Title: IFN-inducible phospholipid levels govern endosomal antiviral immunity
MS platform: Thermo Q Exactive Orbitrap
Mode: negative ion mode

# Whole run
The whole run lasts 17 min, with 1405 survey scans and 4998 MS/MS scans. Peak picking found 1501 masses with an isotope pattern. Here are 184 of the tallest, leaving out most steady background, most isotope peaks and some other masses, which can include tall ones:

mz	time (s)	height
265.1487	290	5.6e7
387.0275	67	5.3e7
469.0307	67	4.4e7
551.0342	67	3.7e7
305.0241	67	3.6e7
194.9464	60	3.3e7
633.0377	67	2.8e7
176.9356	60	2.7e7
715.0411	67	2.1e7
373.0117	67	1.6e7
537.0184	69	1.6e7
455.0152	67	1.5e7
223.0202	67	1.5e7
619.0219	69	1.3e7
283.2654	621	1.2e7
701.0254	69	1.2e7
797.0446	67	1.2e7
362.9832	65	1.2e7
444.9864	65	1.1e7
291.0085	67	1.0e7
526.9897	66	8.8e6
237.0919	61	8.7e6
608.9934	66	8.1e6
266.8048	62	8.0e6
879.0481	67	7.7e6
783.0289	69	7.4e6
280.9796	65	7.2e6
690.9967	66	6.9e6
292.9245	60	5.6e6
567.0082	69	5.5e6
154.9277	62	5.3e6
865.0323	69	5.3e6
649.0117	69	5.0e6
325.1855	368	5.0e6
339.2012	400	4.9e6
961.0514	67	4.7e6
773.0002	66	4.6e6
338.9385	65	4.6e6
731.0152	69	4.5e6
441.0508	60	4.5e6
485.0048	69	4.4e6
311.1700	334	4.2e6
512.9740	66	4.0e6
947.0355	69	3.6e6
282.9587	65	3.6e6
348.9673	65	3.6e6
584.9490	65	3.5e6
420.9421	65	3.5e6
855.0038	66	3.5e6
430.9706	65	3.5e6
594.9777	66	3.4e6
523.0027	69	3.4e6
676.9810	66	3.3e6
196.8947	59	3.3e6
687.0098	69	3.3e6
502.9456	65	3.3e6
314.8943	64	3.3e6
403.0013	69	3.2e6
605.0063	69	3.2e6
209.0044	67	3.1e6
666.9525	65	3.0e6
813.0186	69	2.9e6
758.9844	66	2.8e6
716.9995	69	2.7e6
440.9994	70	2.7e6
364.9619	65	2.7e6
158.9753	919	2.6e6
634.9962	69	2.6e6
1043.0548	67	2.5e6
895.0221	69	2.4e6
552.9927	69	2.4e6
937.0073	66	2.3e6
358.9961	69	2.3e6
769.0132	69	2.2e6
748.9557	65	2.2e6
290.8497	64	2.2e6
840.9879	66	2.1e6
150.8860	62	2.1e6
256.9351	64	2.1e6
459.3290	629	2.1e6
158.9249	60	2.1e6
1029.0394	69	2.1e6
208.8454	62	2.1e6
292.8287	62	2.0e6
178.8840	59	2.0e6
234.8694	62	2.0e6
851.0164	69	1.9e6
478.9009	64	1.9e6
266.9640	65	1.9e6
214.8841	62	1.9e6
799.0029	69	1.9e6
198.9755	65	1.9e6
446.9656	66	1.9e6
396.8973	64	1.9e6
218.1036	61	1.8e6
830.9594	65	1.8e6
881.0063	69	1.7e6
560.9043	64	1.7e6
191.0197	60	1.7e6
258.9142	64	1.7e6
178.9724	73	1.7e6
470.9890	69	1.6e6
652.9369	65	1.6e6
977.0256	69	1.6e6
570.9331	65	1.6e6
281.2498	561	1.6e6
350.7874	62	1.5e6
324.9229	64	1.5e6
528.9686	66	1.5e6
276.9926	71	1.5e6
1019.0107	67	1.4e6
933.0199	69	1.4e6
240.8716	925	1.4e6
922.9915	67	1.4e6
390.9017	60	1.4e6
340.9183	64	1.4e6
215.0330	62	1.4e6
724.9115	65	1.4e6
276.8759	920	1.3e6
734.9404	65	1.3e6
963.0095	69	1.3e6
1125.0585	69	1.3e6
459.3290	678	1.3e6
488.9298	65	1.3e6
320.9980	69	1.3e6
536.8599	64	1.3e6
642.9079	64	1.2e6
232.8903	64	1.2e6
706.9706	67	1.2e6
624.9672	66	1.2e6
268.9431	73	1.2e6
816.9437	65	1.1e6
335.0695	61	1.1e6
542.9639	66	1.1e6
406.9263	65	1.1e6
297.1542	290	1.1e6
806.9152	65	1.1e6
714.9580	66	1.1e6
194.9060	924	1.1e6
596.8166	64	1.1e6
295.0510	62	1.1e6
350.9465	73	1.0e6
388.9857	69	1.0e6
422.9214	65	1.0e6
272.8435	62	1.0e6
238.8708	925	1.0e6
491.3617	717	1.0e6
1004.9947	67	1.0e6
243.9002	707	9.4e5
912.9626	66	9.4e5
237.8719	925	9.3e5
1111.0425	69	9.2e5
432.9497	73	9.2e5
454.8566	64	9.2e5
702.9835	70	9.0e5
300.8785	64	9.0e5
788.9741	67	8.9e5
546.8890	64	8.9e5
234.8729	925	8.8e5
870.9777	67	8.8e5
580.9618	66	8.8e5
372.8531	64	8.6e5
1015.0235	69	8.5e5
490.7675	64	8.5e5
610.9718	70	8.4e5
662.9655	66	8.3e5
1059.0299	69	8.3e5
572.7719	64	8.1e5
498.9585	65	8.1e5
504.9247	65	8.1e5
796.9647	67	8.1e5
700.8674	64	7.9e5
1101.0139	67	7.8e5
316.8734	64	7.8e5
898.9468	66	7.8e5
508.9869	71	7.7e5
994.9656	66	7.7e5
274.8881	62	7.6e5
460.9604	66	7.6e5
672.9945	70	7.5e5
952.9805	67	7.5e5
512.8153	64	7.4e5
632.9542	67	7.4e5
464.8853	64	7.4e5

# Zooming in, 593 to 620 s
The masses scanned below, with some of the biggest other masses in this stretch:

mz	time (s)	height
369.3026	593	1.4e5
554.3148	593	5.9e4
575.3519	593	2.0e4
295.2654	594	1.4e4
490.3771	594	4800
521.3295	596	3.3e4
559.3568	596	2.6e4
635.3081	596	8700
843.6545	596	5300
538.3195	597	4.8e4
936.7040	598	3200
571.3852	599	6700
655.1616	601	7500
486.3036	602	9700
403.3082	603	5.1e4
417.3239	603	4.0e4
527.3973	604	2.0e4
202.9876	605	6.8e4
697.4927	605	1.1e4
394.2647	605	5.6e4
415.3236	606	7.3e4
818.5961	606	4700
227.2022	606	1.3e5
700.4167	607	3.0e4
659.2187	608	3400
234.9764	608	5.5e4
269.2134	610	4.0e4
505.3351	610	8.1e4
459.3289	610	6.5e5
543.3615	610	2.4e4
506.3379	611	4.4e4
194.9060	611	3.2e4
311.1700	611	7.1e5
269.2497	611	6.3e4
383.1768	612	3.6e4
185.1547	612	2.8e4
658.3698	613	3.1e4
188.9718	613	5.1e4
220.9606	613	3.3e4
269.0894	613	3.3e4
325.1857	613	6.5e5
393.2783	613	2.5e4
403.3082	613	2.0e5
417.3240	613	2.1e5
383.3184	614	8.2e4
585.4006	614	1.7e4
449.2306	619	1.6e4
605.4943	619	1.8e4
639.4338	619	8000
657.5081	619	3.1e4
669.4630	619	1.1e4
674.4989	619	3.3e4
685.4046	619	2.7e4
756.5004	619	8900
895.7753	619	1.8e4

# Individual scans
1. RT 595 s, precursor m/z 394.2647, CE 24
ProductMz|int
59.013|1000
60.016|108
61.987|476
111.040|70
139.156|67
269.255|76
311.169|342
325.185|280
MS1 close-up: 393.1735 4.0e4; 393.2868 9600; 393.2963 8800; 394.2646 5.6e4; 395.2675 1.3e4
Candidate ion formulas, none certain: C19H40NO5S- 0.17.

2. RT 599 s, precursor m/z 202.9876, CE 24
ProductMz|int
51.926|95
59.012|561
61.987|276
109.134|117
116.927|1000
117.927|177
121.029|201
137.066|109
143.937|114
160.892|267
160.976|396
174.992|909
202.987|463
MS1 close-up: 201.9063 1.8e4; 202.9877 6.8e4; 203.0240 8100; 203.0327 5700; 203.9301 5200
Precursor loses CO to 174.992, C2H2O to 160.976.

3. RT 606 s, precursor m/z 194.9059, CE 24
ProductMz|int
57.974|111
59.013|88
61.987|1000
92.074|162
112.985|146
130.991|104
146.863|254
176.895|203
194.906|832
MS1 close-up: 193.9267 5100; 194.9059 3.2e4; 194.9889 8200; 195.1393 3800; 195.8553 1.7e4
Likely inorganic or metal-containing ion.

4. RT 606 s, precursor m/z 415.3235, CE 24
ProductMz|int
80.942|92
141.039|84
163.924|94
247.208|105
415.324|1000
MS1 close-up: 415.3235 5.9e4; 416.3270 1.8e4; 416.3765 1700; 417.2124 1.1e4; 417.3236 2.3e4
Ion formula probably C27H43O3-.

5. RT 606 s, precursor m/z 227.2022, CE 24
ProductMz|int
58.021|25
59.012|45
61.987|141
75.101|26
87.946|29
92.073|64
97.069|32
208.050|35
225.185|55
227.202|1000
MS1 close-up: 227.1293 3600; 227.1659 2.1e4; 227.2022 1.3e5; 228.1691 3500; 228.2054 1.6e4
Ion formula probably C14H27O2-. This scan alone may not settle the call.

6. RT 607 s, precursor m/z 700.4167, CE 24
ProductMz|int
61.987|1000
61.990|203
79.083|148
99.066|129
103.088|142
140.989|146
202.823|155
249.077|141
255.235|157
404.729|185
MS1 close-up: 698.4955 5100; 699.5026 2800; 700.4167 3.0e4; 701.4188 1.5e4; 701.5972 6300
No annotation.

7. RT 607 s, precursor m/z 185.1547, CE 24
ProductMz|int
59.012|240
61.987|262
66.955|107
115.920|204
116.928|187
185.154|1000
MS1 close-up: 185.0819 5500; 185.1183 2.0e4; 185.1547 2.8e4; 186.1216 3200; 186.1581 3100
Ion formula probably C11H21O2-. The spectrum may be mixed.

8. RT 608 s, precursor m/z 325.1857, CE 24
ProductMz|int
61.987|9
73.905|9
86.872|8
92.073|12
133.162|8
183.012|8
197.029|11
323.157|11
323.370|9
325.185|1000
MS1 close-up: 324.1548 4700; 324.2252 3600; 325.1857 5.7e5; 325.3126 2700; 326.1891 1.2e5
Composition C18H29O3S-; not identified further. This scan alone may not settle the call.

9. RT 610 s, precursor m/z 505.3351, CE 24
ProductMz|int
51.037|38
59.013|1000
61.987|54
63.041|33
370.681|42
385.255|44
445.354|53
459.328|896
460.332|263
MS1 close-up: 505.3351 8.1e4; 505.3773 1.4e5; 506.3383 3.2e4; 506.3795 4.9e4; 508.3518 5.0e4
Precursor loses CH2O2 to 459.328. The spectrum may be mixed.

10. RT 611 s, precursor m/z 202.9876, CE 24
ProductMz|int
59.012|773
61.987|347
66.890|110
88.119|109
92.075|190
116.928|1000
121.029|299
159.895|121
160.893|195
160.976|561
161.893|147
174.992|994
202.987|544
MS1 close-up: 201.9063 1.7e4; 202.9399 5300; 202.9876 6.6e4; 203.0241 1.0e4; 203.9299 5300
Precursor loses CO to 174.992, C2H2O to 160.976.

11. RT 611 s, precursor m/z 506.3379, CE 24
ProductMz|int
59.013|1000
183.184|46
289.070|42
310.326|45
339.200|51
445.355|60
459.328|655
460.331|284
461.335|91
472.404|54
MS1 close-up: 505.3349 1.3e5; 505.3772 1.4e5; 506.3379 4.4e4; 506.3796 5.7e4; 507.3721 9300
Candidate ion formulas, none certain: C31H44N3O3- 0.19. The spectrum may be mixed.

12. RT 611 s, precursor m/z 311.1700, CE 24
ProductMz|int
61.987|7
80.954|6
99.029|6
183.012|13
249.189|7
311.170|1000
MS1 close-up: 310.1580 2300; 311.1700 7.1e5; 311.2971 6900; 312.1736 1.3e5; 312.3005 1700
Composition C17H27O3S-; not identified further. This scan alone may not settle the call.
Peaks: 99.029 = C5H7S-; 183.012 = C8H7O3S-; 249.189 = C16H25O2-; 311.170 = precursor

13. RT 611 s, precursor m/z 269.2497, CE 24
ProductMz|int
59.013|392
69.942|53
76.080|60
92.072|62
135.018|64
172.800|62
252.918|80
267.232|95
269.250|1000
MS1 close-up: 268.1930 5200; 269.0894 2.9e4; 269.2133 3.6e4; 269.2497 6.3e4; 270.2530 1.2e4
Composition C17H33O2-; not identified further. This scan alone may not settle the call. The spectrum may be mixed.

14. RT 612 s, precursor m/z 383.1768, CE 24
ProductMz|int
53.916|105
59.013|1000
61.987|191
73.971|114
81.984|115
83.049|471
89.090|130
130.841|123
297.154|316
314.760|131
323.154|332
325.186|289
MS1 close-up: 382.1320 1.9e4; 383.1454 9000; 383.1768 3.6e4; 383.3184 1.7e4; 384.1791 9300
Candidate ion formulas, none certain: C25H23N2O2- 0.40. Precursor loses C2H4O2 to 323.154.

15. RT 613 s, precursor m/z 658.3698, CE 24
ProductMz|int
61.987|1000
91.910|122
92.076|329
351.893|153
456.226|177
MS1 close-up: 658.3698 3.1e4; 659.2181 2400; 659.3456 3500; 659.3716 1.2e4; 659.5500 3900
Candidate ion formulas, none certain: C33H57NO10P- 0.13.

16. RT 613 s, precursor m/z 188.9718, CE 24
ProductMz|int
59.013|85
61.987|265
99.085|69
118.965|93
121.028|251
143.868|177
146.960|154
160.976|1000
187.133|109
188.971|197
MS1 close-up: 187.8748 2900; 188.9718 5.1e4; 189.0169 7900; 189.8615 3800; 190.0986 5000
Precursor loses CO to 160.976, C2H2O to 146.960.

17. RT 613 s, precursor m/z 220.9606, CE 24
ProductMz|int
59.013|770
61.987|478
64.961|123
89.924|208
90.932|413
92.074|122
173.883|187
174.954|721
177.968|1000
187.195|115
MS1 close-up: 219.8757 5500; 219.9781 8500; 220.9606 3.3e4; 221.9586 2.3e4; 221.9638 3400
Likely inorganic or metal-containing ion.

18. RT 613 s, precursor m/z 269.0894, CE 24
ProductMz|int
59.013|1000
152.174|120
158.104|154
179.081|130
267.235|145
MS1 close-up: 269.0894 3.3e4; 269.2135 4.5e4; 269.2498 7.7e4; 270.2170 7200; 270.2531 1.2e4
Candidate ion formulas, none certain: C10H13N4O5- 0.11. The spectrum may be mixed.

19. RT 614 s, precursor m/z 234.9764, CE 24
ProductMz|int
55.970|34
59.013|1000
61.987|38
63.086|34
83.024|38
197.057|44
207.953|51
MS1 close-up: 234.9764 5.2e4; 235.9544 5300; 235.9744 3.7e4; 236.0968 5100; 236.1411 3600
Candidate ion formulas, none certain: C6H4ClN2O6- 0.44.

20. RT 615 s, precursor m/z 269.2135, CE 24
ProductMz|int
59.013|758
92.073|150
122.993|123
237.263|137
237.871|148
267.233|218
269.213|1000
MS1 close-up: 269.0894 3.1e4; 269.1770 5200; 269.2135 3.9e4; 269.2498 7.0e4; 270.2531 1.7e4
Candidate ion formulas, none certain: C16H29O3- 0.17. The spectrum may be mixed.

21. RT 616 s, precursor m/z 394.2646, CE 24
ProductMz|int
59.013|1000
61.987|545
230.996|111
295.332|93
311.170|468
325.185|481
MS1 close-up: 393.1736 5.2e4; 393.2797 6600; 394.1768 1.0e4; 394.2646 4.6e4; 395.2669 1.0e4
Candidate ion formulas, none certain: C19H40NO5S- 0.21.

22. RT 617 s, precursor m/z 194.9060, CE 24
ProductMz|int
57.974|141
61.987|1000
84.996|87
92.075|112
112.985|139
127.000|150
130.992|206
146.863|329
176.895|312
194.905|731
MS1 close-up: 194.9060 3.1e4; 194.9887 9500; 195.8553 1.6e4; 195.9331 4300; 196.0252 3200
Likely inorganic or metal-containing ion.

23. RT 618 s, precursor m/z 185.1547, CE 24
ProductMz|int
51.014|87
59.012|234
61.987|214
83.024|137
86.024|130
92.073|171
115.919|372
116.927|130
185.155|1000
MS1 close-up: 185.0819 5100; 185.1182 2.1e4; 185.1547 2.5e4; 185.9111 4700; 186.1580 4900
Ion formula probably C11H21O2-. This scan alone may not settle the call. The spectrum may be mixed.

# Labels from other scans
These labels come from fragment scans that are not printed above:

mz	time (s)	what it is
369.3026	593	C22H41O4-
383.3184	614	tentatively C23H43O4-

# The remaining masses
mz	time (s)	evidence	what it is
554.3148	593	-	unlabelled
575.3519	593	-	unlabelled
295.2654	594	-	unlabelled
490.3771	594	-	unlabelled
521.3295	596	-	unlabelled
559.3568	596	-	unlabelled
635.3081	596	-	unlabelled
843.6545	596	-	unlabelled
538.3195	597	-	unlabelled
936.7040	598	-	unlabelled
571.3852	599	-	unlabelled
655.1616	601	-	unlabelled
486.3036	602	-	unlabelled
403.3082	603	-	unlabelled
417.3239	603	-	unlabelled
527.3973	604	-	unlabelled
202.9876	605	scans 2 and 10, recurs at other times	unlabelled (perhaps background, or a peak's tail)
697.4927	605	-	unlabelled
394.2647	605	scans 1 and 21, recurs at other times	unlabelled (perhaps background, or a peak's tail)
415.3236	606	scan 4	tentatively C27H43O3-
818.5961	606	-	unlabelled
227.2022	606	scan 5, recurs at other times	tentatively C14H27O2- (perhaps background, or a peak's tail)
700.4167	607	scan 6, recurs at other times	unlabelled (perhaps background, or a peak's tail)
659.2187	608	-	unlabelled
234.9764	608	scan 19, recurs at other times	unlabelled (perhaps background, or a peak's tail)
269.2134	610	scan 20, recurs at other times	unlabelled (perhaps background, or a peak's tail)
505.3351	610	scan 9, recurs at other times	unlabelled (perhaps background, or a peak's tail)
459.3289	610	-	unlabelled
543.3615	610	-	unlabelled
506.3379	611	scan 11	unlabelled
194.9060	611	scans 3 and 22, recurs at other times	probably an inorganic or metal-containing ion (perhaps background, or a peak's tail)
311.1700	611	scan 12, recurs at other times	probably C17H27O3S- (perhaps background, or a peak's tail)
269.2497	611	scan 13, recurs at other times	probably C17H33O2- (the spectrum may be mixed) (perhaps background, or a peak's tail)
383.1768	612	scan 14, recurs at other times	unlabelled (perhaps background, or a peak's tail)
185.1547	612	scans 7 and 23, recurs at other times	tentatively C11H21O2- (the spectrum may be mixed) (perhaps background, or a peak's tail)
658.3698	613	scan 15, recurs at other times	unlabelled (perhaps background, or a peak's tail)
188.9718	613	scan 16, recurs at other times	unlabelled (perhaps background, or a peak's tail)
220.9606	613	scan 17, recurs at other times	probably an inorganic or metal-containing ion (perhaps background, or a peak's tail)
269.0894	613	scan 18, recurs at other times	unlabelled (perhaps background, or a peak's tail)
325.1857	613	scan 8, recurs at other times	probably C18H29O3S- (perhaps background, or a peak's tail)
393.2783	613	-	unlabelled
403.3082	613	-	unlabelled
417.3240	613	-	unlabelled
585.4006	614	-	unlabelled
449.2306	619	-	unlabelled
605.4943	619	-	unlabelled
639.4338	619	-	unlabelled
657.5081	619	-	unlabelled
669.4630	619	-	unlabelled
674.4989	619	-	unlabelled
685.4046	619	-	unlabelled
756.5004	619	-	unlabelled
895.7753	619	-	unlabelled